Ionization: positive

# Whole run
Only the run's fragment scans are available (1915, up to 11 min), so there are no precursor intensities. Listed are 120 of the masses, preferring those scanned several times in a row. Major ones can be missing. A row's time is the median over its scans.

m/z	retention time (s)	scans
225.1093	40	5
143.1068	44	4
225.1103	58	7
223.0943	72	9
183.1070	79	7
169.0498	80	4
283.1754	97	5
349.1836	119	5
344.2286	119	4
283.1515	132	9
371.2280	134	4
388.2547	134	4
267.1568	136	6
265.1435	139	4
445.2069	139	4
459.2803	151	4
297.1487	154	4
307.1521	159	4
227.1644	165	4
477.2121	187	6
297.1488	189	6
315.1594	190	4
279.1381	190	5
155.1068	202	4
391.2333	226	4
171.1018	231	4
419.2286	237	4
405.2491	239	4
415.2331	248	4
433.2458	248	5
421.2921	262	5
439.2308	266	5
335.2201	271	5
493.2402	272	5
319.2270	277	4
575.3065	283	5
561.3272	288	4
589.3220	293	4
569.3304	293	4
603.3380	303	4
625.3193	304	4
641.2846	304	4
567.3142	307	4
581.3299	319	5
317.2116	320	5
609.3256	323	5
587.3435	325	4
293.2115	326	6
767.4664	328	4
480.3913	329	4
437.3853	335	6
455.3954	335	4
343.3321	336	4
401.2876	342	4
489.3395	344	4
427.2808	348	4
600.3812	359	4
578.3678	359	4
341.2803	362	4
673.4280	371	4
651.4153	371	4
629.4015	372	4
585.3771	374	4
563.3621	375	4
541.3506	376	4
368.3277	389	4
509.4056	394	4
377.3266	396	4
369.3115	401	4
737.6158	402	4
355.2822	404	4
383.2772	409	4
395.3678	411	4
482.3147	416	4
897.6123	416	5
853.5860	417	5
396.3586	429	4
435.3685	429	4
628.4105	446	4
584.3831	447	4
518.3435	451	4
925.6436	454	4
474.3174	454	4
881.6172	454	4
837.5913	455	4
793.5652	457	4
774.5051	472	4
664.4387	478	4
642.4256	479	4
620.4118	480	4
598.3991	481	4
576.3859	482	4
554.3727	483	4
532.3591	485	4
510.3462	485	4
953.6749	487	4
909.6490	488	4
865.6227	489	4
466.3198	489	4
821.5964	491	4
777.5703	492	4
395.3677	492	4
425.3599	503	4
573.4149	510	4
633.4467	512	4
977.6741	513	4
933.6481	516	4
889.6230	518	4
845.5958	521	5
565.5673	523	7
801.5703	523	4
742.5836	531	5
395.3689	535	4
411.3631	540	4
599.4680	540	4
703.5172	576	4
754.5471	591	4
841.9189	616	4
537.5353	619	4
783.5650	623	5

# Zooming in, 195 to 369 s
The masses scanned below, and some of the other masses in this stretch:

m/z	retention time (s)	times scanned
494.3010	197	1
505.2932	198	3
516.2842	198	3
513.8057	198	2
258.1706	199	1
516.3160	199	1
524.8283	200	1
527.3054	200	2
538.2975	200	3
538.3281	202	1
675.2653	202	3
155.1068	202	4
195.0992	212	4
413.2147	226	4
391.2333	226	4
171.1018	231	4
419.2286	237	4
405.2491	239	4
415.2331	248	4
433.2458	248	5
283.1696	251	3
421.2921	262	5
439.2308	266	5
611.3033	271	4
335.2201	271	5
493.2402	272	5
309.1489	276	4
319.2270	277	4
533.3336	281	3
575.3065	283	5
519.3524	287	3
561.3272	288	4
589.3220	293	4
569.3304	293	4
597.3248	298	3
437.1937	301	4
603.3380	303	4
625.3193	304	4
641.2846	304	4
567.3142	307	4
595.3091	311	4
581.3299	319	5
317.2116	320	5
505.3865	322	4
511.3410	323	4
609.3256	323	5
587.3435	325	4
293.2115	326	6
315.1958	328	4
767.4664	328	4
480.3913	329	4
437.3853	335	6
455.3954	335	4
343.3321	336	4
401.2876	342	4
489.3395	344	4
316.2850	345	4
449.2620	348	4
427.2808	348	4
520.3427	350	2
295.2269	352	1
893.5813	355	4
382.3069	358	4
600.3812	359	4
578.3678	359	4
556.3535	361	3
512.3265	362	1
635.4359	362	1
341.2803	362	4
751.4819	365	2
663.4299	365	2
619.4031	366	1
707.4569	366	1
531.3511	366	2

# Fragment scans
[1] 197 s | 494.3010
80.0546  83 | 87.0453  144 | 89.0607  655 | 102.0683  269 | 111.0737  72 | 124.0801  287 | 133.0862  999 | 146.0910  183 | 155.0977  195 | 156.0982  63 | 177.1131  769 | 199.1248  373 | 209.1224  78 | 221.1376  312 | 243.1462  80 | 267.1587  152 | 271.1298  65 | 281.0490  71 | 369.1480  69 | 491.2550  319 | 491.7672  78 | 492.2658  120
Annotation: By mass alone: 133.0862 C6H13O3+. No formula scored well. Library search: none.

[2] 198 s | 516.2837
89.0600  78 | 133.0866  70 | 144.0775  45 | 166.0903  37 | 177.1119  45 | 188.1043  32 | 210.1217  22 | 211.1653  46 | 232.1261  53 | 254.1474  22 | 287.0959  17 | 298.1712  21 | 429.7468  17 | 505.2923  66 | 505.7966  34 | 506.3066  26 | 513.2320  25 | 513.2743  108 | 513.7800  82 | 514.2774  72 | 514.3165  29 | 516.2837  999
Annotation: Tentative composition C22H46NO10S+. This scan alone may not settle the call.

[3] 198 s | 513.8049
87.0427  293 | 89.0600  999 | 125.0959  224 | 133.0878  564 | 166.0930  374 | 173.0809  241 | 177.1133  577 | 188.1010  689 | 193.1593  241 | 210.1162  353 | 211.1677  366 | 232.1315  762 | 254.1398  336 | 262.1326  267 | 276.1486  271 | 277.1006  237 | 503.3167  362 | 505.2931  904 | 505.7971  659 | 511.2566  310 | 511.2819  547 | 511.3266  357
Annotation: By mass alone: 125.0959 C8H13O+, 89.0600 C4H9O2+. No formula scored well. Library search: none.

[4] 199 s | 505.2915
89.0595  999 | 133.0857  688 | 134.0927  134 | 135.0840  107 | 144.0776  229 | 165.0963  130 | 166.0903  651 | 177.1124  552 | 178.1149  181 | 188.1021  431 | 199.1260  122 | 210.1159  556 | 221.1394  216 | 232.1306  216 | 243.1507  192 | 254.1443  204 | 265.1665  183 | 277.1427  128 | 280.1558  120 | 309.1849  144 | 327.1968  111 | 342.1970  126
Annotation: By mass alone: 133.0857 C6H13O3+, 89.0595 C4H9O2+. No formula scored well. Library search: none.

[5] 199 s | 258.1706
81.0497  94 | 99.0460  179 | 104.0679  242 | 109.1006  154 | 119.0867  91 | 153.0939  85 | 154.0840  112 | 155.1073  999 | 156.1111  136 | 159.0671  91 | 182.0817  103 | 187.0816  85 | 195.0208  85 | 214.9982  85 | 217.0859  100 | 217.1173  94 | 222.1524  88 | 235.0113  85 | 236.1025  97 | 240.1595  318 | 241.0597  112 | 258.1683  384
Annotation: Composition C13H24NO4+; not identified further. This scan alone may not settle the call. (p = 0.96).
Peak formulas, by exact mass: 109.1006 = C8H13+; 155.1073 = C9H15O2+; 240.1595 = C13H22NO3+; 258.1683 = C13H24NO4+ (precursor)

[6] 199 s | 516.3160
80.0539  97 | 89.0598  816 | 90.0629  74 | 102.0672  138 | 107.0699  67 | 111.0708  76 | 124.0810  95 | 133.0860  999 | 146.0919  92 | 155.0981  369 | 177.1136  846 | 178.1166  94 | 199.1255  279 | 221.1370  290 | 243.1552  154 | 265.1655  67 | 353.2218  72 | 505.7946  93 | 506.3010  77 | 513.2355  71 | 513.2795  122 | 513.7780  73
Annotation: Tentative composition C26H46NO9+. This scan alone may not settle the call. (p = 0.78).
Peak formulas, by exact mass: 89.0598 = C4H9O2+; 107.0699 = C4H11O3+; 133.0860 = C6H13O3+; 177.1136 = C11H15NO+•; 221.1370 = C10H21O5+

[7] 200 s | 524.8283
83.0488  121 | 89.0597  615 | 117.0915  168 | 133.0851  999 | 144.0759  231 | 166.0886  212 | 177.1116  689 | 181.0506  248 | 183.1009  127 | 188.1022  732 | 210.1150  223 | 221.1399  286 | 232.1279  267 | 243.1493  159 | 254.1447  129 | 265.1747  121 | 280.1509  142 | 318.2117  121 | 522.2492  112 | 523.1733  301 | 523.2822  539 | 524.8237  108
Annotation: By mass alone: 144.0759 C5H10N3O2+, 117.0915 C6H13O2+, 89.0597 C4H9O2+, 83.0488 C5H7O+. No formula scored well. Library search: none.

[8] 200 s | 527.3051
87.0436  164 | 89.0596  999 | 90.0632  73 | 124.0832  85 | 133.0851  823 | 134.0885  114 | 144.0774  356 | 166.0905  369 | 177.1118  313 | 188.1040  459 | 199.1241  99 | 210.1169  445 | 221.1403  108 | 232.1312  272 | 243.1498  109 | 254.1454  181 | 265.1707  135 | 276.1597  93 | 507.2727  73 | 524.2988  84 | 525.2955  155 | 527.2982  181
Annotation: Tentative composition C24H47O12+. This scan alone may not settle the call. (p = 0.81).
Peak formulas, by exact mass: 87.0436 = C4H7O2+; 89.0596 = C4H9O2+; 133.0851 = C6H13O3+; 177.1118 = C8H17O4+

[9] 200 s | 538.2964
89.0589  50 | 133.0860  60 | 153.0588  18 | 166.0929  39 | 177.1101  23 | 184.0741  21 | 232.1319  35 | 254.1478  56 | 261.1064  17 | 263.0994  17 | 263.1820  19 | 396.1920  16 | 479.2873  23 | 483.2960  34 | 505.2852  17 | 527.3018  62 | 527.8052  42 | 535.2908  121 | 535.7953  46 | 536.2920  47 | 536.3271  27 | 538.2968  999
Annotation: Tentative composition C26H45NNaO9+. Another ion of the same compound would help confirm this.

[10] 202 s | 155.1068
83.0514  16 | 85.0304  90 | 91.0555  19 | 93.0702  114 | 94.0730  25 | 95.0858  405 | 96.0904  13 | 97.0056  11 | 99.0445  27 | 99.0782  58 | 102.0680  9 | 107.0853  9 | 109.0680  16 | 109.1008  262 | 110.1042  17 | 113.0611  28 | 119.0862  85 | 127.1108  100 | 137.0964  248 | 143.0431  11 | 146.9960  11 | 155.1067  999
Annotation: C9H15O2+; most likely C9H14O2 as [M+H]+. No structure assigned. (p = 0.91).
Peak formulas, by exact mass: 93.0702 = C7H9+; 95.0858 = C7H11+; 99.0445 = C5H7O2+; 109.1008 = C8H13+; 119.0862 = C9H11+; 127.1108 = C8H15O+; 137.0964 = C9H13O+; 155.1067 = C9H15O2+ (precursor)
Chance of each structure for C9H14O2 [M+H]+: 5-pent-1-enyloxolan-2-one, CCCC=CC1CCC(=O)O1, p=14%; 5-(3-methylbut-1-enyl)oxolan-2-one, CC(C)C=CC1CCC(=O)O1, p=4%; other, p=82%

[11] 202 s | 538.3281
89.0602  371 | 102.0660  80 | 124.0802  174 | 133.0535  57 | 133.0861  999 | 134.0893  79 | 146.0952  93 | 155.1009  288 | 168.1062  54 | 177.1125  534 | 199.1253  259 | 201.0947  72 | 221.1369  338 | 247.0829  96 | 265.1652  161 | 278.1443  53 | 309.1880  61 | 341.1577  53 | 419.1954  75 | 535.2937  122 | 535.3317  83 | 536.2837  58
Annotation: By mass alone: 133.0861 C6H13O3+, 102.0660 C3H8N3O+, 89.0602 C4H9O2+. No formula scored well. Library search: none.

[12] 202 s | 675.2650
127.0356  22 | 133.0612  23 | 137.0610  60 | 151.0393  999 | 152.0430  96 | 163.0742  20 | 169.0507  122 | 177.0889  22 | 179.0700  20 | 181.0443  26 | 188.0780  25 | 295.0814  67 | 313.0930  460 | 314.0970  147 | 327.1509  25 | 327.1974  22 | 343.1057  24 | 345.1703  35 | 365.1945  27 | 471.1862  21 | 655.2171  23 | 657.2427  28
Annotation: Tentative composition C34H43O14+. This scan alone may not settle the call. (p = 0.85).
Peak formulas, by exact mass: 151.0393 = C8H7O3+; 295.0814 = C14H15O7+
Chance of each structure for C34H42O14 [M+H]+: COc1cc(CC(CO)C(CO)Cc2ccc(OC3OC(COC(=O)c4ccc(O)c(OC)c4)C(O)C(O)C3O)c(OC)c2)ccc1O, p=15%; other, p=85%

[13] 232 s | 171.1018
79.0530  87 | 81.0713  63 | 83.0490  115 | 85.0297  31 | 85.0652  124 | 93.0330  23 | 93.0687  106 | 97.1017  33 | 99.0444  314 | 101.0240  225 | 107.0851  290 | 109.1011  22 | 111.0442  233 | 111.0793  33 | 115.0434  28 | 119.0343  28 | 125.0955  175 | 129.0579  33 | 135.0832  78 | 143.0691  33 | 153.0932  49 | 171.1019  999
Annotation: C9H15O3+; most likely C9H14O3 as [M+H]+. No structure assigned. (p = 0.94).
Peak formulas, by exact mass: 83.0490 = C5H7O+; 85.0652 = C5H9O+; 93.0330 = C6H5O+; 97.1017 = C7H13+; 99.0444 = C5H7O2+; 101.0240 = C4H5O3+; 107.0851 = C8H11+; 109.1011 = C8H13+; 111.0442 = C6H7O2+; 111.0793 = C7H11O+; 125.0955 = C8H13O+; 143.0691 = C7H11O3+; 171.1019 = C9H15O3+ (precursor)

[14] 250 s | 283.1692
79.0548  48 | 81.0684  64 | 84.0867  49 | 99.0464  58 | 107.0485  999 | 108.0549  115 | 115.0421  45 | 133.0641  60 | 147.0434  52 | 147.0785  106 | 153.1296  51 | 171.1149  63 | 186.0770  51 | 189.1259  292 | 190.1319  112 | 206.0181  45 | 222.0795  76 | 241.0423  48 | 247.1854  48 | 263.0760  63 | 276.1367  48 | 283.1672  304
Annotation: Composition C19H23O2+; not identified further. (p = 0.98).
Peak formulas, by exact mass: 79.0548 = C6H7+; 107.0485 = C7H7O+; 133.0641 = C9H9O+; 147.0434 = C9H7O2+; 283.1672 = C19H23O2+ (precursor)

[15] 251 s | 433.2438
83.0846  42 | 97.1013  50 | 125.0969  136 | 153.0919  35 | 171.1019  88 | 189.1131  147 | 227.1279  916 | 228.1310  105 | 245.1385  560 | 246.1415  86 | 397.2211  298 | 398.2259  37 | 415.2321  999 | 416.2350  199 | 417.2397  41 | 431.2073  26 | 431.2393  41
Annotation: Tentative composition C21H37O9+.
Peak formulas, by exact mass: 83.0846 = C6H11+; 97.1013 = C7H13+; 171.1019 = C9H15O3+; 227.1279 = C12H19O4+; 245.1385 = C12H21O5+; 397.2211 = C21H33O7+; 415.2321 = C21H35O8+

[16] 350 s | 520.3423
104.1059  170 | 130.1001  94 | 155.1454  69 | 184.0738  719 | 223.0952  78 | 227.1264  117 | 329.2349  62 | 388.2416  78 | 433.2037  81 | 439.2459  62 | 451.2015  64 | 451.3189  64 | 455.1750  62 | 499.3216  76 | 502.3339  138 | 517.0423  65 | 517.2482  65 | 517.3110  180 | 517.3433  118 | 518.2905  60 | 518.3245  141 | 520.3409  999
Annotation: LPC 18:2, C26H50NO7P, [M+H]+; lysophosphatidylcholine by its class-specific fragments.
Peak formulas, by exact mass: 104.1059 = C5H14NO+; 184.0738 = C5H15NO4P+; 223.0952 = C12H15O4+; 227.1264 = C12H19O4+; 451.3189 = C23H48O6P+; 520.3409 = C26H51NO7P+ (precursor)

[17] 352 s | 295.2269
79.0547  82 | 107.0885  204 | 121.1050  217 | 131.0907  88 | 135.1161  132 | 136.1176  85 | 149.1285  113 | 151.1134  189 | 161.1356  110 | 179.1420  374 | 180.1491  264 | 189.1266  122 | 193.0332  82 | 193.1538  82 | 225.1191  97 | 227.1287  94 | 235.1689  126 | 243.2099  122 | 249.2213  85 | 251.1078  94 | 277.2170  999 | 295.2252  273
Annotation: Composition C18H31O3+; not identified further. (p = 1.00).
Peak formulas, by exact mass: 79.0547 = C6H7+; 135.1161 = C10H15+; 179.1420 = C12H19O+; 235.1689 = C15H23O2+; 249.2213 = C17H29O+; 277.2170 = C18H29O2+

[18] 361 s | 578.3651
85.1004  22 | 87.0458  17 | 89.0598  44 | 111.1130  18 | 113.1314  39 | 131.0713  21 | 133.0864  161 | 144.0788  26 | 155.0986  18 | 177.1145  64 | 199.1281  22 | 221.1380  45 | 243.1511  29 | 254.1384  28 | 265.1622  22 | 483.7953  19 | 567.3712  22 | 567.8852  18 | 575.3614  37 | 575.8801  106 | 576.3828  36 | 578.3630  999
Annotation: By mass alone: 133.0864 C6H13O3+, 89.0598 C4H9O2+, 85.1004 C6H13+. No formula scored well. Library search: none.

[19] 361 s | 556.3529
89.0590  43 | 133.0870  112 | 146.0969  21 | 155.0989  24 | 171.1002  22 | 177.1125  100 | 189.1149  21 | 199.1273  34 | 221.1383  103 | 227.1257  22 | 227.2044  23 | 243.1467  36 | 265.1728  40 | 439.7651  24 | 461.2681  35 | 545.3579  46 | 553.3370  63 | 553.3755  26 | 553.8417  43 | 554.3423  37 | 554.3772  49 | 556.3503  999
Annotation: By mass alone: 89.0590 C4H9O2+. No formula scored well. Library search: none.

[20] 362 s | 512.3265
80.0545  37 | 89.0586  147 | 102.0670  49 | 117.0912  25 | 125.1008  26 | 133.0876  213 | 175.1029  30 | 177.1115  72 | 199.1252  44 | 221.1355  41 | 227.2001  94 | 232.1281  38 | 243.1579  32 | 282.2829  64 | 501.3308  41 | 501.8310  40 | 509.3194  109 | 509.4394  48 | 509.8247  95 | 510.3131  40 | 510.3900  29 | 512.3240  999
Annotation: By mass alone: 117.0912 C6H13O2+. No formula scored well. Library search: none.

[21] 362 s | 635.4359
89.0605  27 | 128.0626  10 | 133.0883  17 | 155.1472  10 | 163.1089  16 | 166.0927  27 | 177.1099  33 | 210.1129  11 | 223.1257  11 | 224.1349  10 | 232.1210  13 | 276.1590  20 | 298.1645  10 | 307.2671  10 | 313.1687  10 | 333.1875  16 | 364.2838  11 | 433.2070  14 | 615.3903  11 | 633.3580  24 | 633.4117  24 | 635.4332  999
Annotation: Tentative composition C31H64NaO11+. Another ion of the same compound would help confirm this.

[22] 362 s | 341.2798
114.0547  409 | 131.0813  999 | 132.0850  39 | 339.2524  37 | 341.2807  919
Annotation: C19H37N2O3+; most likely C19H36N2O3 as [M+H]+. No structure assigned. This scan alone may not settle the call. (p = 0.75).
Peak formulas, by exact mass: 114.0547 = C5H8NO2+; 131.0813 = C5H11N2O2+; 341.2807 = C19H37N2O3+ (precursor)

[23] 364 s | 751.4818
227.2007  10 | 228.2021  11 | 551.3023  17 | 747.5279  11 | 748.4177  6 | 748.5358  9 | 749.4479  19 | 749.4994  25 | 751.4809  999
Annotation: Tentative composition C36H72NaO14+.

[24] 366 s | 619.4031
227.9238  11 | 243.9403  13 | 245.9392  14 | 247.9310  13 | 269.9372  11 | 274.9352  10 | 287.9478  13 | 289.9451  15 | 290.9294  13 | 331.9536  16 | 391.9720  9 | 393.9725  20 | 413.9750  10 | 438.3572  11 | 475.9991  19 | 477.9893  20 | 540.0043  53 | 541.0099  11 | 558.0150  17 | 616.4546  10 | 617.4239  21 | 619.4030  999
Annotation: Tentative composition C30H60NaO11+. This scan alone may not settle the call.

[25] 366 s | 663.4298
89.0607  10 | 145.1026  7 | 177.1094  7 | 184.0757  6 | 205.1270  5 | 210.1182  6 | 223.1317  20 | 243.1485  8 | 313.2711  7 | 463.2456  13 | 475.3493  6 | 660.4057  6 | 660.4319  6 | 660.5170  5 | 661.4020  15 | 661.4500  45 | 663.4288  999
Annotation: Tentative composition C32H64NaO12+. Another ion of the same compound would help confirm this.

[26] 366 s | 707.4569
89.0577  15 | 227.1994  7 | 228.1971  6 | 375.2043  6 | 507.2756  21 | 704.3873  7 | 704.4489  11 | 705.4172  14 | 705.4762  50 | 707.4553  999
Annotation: Tentative composition C34H68NaO13+. This scan alone may not settle the call.

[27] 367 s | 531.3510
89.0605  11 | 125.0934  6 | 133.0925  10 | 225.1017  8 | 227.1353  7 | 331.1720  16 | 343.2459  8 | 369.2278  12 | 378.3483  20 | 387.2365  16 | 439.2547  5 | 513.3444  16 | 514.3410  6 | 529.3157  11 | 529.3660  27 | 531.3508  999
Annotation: Tentative composition C26H52NaO9+. Another ion of the same compound would help confirm this.

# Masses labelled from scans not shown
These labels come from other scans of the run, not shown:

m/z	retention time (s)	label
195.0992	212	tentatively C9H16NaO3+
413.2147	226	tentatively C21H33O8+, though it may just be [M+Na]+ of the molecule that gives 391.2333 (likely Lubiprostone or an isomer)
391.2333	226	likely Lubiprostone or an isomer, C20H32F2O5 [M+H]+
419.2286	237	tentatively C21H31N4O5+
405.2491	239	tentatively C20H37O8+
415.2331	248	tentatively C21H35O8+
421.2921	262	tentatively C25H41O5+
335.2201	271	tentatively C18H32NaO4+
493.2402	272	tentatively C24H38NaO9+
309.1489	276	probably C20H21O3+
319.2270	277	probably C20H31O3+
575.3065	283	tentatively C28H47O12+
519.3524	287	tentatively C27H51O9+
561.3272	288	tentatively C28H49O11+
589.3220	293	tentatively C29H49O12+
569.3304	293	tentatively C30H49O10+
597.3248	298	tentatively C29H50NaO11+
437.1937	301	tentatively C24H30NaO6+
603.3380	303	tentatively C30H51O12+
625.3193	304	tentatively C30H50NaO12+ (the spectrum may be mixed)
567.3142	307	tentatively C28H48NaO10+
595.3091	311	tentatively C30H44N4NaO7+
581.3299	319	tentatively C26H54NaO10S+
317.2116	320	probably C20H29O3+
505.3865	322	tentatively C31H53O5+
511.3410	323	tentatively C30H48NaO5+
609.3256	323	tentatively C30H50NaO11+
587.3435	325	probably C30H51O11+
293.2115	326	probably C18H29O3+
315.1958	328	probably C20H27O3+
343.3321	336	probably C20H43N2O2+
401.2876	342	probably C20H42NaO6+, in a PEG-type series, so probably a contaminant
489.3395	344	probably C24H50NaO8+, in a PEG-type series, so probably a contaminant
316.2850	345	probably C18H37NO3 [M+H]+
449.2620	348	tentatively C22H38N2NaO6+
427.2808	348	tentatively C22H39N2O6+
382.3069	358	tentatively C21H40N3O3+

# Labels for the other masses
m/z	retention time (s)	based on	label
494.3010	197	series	likely a PEG-type polymer or detergent, one of a series with steps of C2H4O
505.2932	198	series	likely a PEG-type polymer or detergent, one of a series with steps of C2H4O
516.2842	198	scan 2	tentatively C22H46NO10S+, in a PEG-type series, so probably a contaminant
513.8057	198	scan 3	unassigned
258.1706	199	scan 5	probably C13H24NO4+
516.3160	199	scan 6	tentatively C26H46NO9+, in a PEG-type series, so probably a contaminant
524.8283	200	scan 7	unassigned
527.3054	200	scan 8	tentatively C24H47O12+, in a PEG-type series, so probably a contaminant
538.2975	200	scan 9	tentatively C26H45NNaO9+, in a PEG-type series, so probably a contaminant
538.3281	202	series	likely a PEG-type polymer or detergent, one of a series with steps of C2H4O
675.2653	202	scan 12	tentatively C34H43O14+
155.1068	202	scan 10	probably C9H14O2 [M+H]+
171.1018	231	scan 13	probably C9H14O3 [M+H]+
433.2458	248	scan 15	tentatively C21H37O9+
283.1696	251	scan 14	C19H23O2+
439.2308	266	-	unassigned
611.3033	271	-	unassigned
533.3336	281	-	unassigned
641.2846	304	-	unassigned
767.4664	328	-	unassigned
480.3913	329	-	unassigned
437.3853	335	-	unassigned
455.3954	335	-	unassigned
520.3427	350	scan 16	LPC 18:2, C26H50NO7P [M+H]+
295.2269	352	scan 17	C18H31O3+
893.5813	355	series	likely a PEG-type polymer or detergent, one of a series with steps of C2H4O
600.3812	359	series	likely a PEG-type polymer or detergent, one of a series with steps of C2H4O
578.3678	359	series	likely a PEG-type polymer or detergent, one of a series with steps of C2H4O
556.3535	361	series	likely a PEG-type polymer or detergent, one of a series with steps of C2H4O
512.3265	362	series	likely a PEG-type polymer or detergent, one of a series with steps of C2H4O
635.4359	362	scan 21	tentatively C31H64NaO11+
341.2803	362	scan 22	probably C19H36N2O3 [M+H]+
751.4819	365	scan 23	tentatively C36H72NaO14+, in a PEG-type series, so probably a contaminant
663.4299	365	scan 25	tentatively C32H64NaO12+, in a PEG-type series, so probably a contaminant
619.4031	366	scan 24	tentatively C30H60NaO11+, in a PEG-type series, so probably a contaminant
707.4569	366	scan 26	tentatively C34H68NaO13+, in a PEG-type series, so probably a contaminant
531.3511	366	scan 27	tentatively C26H52NaO9+